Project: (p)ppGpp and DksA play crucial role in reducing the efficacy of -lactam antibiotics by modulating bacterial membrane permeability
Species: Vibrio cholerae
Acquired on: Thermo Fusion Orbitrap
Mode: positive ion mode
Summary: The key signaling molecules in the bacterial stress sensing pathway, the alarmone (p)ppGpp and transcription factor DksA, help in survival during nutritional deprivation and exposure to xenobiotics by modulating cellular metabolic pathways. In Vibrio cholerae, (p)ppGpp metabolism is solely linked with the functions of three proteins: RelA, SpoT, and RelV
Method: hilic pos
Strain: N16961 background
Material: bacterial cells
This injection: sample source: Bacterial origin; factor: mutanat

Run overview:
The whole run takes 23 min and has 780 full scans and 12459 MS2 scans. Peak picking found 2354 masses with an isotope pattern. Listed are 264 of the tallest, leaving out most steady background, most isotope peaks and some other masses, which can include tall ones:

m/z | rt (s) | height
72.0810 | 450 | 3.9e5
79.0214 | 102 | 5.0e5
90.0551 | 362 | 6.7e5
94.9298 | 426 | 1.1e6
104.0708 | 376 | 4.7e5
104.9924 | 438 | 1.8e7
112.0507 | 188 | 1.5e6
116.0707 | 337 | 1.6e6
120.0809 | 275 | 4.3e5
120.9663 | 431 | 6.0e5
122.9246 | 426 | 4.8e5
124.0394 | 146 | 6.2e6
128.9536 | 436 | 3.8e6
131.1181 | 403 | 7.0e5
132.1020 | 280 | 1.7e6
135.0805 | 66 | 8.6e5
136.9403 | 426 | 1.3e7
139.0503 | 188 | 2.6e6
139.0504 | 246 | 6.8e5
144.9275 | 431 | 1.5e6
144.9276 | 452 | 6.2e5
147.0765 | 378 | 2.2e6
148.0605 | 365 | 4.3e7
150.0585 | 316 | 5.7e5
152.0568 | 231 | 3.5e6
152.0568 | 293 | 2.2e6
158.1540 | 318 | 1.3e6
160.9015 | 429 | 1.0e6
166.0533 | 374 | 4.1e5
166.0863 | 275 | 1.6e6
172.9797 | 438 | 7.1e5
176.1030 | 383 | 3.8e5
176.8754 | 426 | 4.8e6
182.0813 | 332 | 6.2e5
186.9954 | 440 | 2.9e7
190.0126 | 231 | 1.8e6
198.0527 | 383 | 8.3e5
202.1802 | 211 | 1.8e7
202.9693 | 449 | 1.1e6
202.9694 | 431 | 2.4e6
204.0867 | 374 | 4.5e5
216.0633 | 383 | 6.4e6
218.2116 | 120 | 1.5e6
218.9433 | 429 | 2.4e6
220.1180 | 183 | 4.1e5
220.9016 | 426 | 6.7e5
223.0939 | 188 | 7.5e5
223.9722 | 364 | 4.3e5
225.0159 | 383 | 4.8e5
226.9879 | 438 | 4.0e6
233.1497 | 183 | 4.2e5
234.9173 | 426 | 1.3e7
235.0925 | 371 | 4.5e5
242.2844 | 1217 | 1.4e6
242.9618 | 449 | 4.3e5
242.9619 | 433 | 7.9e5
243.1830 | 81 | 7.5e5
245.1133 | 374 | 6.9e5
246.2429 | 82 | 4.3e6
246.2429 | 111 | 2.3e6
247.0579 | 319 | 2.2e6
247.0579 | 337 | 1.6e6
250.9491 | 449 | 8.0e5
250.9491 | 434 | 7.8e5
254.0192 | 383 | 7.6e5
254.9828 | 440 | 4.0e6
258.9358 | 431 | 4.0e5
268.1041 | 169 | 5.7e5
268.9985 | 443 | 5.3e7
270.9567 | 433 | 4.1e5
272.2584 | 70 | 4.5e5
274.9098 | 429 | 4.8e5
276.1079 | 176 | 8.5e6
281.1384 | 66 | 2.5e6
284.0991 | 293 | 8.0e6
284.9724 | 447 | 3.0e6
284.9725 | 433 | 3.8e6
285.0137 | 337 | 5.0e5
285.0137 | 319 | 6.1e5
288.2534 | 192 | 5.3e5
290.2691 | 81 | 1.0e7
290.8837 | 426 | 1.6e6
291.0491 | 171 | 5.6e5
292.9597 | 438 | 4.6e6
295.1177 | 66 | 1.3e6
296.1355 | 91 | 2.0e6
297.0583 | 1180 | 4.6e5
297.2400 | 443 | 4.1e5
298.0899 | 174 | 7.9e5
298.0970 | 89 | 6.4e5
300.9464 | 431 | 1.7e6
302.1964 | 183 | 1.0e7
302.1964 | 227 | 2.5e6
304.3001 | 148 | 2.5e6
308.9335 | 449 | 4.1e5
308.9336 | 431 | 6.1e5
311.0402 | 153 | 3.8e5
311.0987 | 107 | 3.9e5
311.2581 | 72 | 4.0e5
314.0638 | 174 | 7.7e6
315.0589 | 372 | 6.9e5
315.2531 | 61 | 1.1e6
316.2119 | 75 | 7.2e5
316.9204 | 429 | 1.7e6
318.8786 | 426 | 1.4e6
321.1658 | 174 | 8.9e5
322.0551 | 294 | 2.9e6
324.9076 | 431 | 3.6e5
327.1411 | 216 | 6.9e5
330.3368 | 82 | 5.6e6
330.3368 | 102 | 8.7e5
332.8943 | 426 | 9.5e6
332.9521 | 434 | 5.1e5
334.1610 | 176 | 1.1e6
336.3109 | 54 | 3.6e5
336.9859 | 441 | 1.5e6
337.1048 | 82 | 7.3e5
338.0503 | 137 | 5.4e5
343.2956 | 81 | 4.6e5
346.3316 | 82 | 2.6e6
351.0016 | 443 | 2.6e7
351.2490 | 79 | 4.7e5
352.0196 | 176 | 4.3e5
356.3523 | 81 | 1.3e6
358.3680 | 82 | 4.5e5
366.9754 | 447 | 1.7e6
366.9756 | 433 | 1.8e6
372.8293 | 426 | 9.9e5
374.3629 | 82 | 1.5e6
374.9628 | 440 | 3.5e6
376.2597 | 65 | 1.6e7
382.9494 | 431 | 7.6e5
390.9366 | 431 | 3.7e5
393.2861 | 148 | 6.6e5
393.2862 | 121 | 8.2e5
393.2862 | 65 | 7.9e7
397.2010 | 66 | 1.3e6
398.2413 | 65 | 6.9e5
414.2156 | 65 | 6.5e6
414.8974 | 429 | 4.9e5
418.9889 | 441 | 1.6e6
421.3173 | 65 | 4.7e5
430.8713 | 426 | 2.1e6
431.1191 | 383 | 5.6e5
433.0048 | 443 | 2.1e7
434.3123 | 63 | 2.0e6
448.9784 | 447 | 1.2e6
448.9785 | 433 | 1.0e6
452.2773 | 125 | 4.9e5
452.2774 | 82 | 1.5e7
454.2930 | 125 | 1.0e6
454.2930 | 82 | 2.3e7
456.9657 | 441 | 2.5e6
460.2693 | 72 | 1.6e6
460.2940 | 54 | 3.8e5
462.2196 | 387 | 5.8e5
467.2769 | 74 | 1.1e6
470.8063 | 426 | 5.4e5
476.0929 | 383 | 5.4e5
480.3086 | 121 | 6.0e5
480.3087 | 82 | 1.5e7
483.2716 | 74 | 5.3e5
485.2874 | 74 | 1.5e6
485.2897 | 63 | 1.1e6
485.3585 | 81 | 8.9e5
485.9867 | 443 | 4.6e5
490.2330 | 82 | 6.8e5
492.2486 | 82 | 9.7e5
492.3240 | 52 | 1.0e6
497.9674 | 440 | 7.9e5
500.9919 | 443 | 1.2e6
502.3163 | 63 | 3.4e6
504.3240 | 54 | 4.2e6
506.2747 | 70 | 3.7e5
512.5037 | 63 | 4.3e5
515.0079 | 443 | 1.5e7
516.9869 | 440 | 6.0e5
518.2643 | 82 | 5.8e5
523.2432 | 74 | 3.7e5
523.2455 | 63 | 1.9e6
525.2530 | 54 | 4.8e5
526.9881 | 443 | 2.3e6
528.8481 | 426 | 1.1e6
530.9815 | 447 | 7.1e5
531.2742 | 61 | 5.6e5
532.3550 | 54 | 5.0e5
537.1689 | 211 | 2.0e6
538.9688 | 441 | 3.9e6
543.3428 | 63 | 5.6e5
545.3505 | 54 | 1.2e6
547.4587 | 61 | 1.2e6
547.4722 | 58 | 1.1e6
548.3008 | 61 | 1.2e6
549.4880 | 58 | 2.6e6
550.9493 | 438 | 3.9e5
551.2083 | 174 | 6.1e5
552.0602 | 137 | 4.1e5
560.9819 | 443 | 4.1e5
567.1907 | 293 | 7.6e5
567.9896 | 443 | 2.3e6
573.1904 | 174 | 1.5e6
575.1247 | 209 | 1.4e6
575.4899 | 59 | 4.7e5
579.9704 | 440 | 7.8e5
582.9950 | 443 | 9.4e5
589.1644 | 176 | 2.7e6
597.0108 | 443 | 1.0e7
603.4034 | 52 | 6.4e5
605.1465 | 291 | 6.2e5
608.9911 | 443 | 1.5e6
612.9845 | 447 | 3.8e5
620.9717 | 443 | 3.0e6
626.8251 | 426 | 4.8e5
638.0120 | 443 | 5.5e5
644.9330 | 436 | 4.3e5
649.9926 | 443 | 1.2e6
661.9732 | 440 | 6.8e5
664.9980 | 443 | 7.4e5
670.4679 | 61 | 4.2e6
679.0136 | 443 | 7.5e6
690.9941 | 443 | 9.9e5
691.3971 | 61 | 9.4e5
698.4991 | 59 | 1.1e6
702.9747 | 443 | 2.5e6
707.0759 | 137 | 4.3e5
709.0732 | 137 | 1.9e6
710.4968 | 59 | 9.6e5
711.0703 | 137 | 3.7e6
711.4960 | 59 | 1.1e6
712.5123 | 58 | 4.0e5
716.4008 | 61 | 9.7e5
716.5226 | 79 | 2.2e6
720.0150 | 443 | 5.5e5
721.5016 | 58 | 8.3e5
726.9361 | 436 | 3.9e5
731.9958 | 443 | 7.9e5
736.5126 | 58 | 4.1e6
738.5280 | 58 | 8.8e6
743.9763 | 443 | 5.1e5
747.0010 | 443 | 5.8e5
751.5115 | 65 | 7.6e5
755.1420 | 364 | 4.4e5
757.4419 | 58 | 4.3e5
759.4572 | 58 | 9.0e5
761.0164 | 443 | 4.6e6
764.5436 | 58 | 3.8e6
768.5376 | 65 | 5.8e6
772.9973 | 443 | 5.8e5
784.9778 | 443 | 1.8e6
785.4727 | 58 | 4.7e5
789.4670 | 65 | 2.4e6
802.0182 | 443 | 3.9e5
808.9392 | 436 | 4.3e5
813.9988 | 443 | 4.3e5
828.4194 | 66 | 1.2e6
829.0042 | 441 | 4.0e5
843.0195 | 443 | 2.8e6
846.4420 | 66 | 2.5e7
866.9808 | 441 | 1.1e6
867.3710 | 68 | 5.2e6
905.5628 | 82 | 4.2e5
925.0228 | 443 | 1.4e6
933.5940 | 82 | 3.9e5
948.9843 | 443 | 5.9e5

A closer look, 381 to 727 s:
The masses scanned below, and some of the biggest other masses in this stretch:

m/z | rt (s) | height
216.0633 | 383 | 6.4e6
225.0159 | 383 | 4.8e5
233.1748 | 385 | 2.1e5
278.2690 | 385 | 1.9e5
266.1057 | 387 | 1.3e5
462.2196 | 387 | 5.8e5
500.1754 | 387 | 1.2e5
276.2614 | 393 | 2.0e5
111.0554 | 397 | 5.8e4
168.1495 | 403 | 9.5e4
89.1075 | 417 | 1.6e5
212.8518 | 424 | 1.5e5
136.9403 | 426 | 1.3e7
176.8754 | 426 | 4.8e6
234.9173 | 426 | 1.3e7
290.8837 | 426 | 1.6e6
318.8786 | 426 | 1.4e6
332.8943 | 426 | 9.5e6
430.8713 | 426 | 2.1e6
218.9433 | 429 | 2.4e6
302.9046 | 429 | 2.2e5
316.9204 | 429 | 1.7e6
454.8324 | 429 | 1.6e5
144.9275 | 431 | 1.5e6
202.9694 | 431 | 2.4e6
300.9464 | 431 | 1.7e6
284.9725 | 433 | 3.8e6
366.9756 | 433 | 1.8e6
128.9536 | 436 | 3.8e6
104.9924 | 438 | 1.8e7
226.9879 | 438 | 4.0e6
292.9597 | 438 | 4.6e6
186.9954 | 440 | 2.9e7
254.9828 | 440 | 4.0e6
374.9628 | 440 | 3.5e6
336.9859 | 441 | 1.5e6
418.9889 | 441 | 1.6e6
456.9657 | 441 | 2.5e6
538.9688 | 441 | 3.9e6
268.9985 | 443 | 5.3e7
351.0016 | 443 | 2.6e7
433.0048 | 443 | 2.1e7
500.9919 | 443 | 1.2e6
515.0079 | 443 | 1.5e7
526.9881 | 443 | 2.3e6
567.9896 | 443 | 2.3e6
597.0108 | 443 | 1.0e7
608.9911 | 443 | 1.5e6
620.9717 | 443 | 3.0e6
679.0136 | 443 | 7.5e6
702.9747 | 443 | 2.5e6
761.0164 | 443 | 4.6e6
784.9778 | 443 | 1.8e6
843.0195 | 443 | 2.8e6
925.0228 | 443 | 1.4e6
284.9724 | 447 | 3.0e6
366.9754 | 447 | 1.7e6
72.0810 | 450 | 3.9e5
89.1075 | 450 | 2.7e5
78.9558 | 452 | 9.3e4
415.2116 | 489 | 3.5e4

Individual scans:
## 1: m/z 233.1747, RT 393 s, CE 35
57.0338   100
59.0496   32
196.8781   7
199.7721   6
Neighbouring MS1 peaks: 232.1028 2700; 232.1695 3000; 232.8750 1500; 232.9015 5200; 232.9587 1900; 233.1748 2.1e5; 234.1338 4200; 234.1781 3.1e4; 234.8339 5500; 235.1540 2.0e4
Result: Tentative composition C12H25O4+. (p = 0.86).
Peaks:
59.0496 C3H7O+
57.0338 C3H5O+

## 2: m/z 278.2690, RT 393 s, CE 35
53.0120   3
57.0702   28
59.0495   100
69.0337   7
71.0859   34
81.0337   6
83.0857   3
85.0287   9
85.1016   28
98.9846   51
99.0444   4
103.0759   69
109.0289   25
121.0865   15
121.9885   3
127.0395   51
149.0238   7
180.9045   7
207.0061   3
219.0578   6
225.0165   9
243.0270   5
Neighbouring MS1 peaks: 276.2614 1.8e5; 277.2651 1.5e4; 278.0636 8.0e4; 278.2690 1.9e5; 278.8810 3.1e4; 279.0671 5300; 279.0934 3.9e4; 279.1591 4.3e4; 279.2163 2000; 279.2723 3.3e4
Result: Tentatively 1-[2-(2-methoxyethoxy)ethoxy]decane, CCCCCCCCCCOCCOCCOC or a related isomer (C15H32O3, [M+NH4]+). (p = 0.63).
Peaks:
121.0865 C5H13O3+
103.0759 C5H11O2+
85.1016 C6H13+
71.0859 C5H11+
69.0337 C4H5O+
59.0495 C3H7O+
57.0702 C4H9+

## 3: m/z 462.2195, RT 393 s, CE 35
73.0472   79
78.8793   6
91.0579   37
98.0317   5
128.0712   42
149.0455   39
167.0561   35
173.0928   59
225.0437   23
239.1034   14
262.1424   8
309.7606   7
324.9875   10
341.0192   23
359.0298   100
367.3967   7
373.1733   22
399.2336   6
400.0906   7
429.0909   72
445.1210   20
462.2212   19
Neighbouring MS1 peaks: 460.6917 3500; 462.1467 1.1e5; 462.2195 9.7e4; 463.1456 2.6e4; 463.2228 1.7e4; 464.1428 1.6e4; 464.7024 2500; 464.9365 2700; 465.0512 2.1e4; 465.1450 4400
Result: Likely siloxane background ion. (p = 0.95) The spectrum may be mixed.

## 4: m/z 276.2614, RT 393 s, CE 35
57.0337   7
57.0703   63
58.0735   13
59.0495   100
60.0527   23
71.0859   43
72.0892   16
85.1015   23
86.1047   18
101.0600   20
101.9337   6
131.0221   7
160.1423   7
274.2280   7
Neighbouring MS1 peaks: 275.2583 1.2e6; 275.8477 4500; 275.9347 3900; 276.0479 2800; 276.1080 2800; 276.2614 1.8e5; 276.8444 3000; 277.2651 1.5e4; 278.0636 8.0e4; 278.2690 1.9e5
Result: Likely formula C16H34O3 ([M+H]+, ion C16H35O3+). What was isolated is the M+1 isotope of that ion. (p = 0.92)

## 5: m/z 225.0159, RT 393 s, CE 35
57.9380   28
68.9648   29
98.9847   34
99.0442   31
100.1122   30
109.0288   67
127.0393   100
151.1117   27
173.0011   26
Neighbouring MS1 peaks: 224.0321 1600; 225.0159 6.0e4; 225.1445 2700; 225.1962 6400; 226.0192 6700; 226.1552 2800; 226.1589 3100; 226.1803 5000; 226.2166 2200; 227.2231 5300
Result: Tentative composition C6H10O7P+. (p = 0.76).
Structure candidates, most likely first:
C=CCOCC1(O)OP2(=O)OC1(O)O2 as [M+H]+ 0.18
O=CC1C(=O)OCC1COP(=O)(O)O as [M+H]+ 0.05
Glucose 6-phosphate, O=CC(O)C(O)C(O)C(O)COP(=O)(O)O as [M+H-2H2O]+ 0.05
O=C1C=CC(C(O)COP(=O)(O)O)O1 as [M+H]+ 0.04
not listed 0.68
Peaks:
127.0393 C6H7O3+ (loss of H3PO4)
109.0288 C6H5O2+
99.0442 C5H7O2+
98.9847 H4O4P+

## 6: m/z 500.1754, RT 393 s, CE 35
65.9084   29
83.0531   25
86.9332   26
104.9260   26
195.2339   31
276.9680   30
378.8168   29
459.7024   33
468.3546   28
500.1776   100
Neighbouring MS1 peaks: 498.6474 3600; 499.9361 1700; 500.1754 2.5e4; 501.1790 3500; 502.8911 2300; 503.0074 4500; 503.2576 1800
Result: Composition C18H31KN5O9+; not identified further. This ion alone may not settle the call. Some main peaks are unassigned, so the spectrum may be mixed.

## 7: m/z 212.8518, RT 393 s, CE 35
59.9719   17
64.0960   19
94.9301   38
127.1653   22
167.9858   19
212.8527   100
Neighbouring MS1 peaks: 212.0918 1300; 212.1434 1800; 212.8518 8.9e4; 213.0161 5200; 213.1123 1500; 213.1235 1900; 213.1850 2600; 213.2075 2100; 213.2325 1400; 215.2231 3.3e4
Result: Likely inorganic or metal-containing ion. (p = 0.65)

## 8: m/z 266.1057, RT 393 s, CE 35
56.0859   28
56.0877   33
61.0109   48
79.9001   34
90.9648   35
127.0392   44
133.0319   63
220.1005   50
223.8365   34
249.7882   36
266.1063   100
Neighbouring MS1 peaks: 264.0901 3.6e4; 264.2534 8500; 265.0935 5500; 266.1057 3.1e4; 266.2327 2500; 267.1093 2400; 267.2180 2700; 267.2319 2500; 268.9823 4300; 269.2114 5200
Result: Likely formula C10H19NO5S ([M+H]+, ion C10H20NO5S+). This scan alone may not settle the call. (p = 0.90).
Peaks:
266.1063 C10H20NO5S+ precursor
220.1005 C9H18NO3S+ (loss of CH2O2)
133.0319 C5H9O2S+
127.0392 C6H7O3+
61.0109 C2H5S+

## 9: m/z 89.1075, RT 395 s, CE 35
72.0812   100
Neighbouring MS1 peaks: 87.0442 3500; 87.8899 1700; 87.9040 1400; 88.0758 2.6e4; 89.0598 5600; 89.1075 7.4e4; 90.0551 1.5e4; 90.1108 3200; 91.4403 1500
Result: Likely formula C4H12N2 ([M+H]+, ion C4H13N2+). (p = 0.83). Likely class: Organonitrogen compounds.
Structure candidates for C4H12N2 [M+H]+, most likely first:
Putrescine, NCCCCN 0.37
1,1-Dimethylethylenediamine, CN(C)CCN 0.04
N-Ethylethylenediamine, CCNCCN 0.04
not listed 0.55
Peaks:
72.0812 C4H10N+ (loss of NH3)

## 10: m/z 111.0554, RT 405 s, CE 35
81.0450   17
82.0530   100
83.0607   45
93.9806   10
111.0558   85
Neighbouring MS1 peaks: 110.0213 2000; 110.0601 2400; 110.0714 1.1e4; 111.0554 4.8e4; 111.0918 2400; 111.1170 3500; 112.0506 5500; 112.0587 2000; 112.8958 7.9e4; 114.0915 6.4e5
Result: Likely Imidazole-4-acetaldehyde, O=CCc1c[nH]cn1 (C5H6N2O, [M+H]+). (p = 0.82).
Structure candidates for C5H6N2O [M+H]+, most likely first:
Imidazole-4-acetaldehyde, O=CCc1c[nH]cn1 0.82
not listed 0.18
Peaks:
111.0558 C5H7N2O+ precursor
83.0607 C4H7N2+ (loss of CO)
81.0450 C4H5N2+ (loss of CH2O)

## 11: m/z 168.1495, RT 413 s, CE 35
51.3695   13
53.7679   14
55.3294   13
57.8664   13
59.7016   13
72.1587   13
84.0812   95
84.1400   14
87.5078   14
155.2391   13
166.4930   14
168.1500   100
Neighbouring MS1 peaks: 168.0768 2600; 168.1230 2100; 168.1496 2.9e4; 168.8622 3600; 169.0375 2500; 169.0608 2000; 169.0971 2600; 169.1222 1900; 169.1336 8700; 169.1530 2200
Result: Composition C9H18N3+; not identified further. This scan alone may not settle the call.

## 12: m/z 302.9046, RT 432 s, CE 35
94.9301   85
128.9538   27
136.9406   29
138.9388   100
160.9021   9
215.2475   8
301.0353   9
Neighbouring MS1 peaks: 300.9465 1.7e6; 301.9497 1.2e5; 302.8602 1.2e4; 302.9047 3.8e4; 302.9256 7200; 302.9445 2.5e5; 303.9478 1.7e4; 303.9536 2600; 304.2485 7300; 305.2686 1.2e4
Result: Likely inorganic or metal-containing ion. (p = 0.80) The spectrum may be mixed.

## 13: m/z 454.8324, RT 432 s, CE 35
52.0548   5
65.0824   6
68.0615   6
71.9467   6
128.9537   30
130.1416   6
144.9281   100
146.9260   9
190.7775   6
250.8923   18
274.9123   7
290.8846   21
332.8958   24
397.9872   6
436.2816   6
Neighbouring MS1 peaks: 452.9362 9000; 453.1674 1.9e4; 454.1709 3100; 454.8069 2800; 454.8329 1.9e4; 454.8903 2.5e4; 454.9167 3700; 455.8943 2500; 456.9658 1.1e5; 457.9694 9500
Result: Likely inorganic or metal-containing ion. (p = 0.80) The spectrum may be mixed.

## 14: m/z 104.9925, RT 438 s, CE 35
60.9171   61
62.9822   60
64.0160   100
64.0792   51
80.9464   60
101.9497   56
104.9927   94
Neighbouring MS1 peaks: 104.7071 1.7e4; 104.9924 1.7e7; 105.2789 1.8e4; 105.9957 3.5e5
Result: Likely inorganic or metal-containing ion. (p = 0.65)

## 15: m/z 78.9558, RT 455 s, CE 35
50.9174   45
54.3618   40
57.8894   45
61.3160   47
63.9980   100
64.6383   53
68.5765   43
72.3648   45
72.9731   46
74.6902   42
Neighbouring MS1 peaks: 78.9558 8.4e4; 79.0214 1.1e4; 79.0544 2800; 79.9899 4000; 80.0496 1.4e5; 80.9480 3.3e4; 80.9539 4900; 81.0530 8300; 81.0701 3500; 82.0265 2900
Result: Likely inorganic or metal-containing ion. (p = 0.65)

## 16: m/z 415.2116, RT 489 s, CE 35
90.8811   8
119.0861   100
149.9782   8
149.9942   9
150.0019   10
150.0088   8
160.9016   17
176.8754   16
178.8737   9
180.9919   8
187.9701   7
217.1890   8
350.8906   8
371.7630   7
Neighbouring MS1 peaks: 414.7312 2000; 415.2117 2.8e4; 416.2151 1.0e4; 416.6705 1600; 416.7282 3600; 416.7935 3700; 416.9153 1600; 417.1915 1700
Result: Tentative composition C24H31O6+. (p = 0.79).
Structure candidates, most likely first:
Schizandrin, COc1cc2c(c(OC)c1OC)-c1c(cc(OC)c(OC)c1OC)CC(C)(O)C(C)C2 as [M+H-H2O]+ 0.21
Dimethyldibenzylidene sorbitol, Cc1ccc(C2OC3COC(c4ccc(C)c(C)c4)OC3C(C(O)CO)O2)cc1C as [M+H]+ 0.07
CCc1ccc(C2OC3COC(c4ccc(CC)cc4)OC3C(C(O)CO)O2)cc1 as [M+H]+ 0.04
not listed 0.68
Peaks:
119.0861 C9H11+

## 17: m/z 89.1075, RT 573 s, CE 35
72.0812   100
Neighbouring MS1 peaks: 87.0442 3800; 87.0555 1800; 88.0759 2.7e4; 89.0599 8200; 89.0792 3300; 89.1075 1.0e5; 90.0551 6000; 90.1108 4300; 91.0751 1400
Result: Likely formula C4H12N2 ([M+H]+, ion C4H13N2+). This scan alone may not settle the call. (p = 0.80).
Peaks:
72.0812 C4H10N+ (loss of NH3)

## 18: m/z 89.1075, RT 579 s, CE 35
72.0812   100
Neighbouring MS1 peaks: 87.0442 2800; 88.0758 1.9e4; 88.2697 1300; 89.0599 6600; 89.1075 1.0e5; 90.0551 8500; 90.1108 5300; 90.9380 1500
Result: Likely formula C4H12N2 ([M+H]+, ion C4H13N2+). This scan alone may not settle the call. (p = 0.80).
Structure candidates for C4H12N2 [M+H]+, most likely first:
Putrescine, NCCCCN 0.33
butane-1,3-diamine, CC(N)CCN 0.04
N-Ethylethylenediamine, CCNCCN 0.04
not listed 0.59
Peaks:
72.0812 C4H10N+ (loss of NH3)

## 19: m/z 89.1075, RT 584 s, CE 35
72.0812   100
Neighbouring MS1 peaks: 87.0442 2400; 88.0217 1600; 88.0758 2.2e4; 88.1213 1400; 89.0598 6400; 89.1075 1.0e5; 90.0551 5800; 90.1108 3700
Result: Likely formula C4H12N2 ([M+H]+, ion C4H13N2+). (p = 0.86).
Structure candidates for C4H12N2 [M+H]+, most likely first:
Putrescine, NCCCCN 0.37
1,1-Dimethylethylenediamine, CN(C)CCN 0.04
N-Ethylethylenediamine, CCNCCN 0.03
not listed 0.56
Peaks:
72.0812 C4H10N+ (loss of NH3)

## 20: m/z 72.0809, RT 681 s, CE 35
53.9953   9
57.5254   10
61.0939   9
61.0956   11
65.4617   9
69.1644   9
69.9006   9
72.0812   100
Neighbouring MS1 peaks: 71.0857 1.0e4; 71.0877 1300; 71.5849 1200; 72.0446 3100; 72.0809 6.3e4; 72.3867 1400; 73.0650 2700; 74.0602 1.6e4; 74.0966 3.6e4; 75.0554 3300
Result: This mass peaks at the same time as that of scan 17, and the two masses fit one molecule, C4H12N2, as [M+H]+ there and [M+H-NH3]+ here. The ion is then C4H10N+.

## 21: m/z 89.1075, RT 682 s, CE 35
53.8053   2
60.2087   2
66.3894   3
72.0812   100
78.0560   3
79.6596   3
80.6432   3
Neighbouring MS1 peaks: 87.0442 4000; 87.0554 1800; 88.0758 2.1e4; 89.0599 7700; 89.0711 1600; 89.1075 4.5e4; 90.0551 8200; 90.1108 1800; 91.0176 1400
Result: Likely formula C4H12N2 ([M+H]+, ion C4H13N2+). (p = 0.84).
Structure candidates for C4H12N2 [M+H]+, most likely first:
Putrescine, NCCCCN 0.08
1,1-Dimethylethylenediamine, CN(C)CCN 0.06
N'-methylpropane-1,3-diamine, CNCCCN 0.04
N-Ethylethylenediamine, CCNCCN 0.04
not listed 0.78
Peaks:
72.0812 C4H10N+ (loss of NH3)

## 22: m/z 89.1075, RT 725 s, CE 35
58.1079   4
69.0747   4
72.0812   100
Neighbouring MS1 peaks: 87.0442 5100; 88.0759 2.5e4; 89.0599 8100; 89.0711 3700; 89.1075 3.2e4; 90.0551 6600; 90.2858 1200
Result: Likely formula C4H12N2 ([M+H]+, ion C4H13N2+). This scan alone may not settle the call. (p = 0.86).
Peaks:
72.0812 C4H10N+ (loss of NH3)

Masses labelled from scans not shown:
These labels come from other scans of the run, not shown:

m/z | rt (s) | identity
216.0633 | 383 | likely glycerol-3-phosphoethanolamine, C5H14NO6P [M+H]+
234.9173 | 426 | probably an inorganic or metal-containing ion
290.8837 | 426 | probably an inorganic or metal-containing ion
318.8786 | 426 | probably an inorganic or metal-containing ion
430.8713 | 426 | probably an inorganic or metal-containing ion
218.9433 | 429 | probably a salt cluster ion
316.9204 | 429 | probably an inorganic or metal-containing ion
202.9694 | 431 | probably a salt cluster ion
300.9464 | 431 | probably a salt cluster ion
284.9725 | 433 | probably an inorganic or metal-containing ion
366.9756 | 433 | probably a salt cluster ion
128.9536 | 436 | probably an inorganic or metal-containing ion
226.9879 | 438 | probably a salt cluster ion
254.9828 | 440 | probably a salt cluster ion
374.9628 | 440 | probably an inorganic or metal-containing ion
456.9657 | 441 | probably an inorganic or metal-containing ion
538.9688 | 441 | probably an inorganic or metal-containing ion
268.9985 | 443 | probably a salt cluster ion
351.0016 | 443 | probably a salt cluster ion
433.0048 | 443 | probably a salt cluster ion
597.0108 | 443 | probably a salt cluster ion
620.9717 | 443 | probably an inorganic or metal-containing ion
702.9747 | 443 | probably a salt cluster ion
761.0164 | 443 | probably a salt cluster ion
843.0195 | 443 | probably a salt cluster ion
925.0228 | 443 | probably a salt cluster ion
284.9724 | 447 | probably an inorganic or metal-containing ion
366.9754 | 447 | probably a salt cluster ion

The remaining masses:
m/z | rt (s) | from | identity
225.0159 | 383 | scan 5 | tentatively C6H10O7P+
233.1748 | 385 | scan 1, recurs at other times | tentatively C12H25O4+ (perhaps background, or a peak's tail)
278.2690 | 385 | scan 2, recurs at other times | tentatively 1-[2-(2-methoxyethoxy)ethoxy]decane or an isomer, C15H32O3 [M+NH4]+, usually a lab contaminant (perhaps background, or a peak's tail)
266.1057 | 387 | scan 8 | probably C10H19NO5S [M+H]+
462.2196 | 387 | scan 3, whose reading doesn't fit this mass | unassigned
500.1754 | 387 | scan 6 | probably C18H31KN5O9+ (the spectrum may be mixed)
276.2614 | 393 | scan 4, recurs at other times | perhaps an isotope peak of C16H35O3+ (perhaps background, or a peak's tail)
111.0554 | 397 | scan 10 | likely Imidazole-4-acetaldehyde, C5H6N2O [M+H]+
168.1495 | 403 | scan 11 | probably C9H18N3+
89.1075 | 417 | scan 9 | probably C4H12N2 [M+H]+
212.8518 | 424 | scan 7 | probably an inorganic or metal-containing ion
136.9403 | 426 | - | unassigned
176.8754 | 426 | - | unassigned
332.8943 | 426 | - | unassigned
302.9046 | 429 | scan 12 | probably an inorganic or metal-containing ion
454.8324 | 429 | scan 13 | probably an inorganic or metal-containing ion
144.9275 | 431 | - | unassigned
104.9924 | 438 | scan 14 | probably an inorganic or metal-containing ion
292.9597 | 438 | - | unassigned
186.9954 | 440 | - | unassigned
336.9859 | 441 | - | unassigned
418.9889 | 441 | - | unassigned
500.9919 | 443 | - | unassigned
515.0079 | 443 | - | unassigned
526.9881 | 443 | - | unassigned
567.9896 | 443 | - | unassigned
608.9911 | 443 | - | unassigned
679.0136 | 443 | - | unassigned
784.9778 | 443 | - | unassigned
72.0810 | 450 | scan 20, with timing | probably [M+H-NH3]+ of the molecule that gives 89.1075 (C4H12N2)
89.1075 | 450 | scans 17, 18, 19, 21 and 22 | probably C4H12N2 [M+H]+
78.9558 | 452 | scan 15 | probably an inorganic or metal-containing ion
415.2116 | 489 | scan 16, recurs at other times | tentatively C24H31O6+ (perhaps background, or a peak's tail)

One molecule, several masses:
- At 450 s, 2 masses probably come from one molecule, C4H12N2: 89.1075 [M+H]+ and 72.0810 [M+H-NH3]+.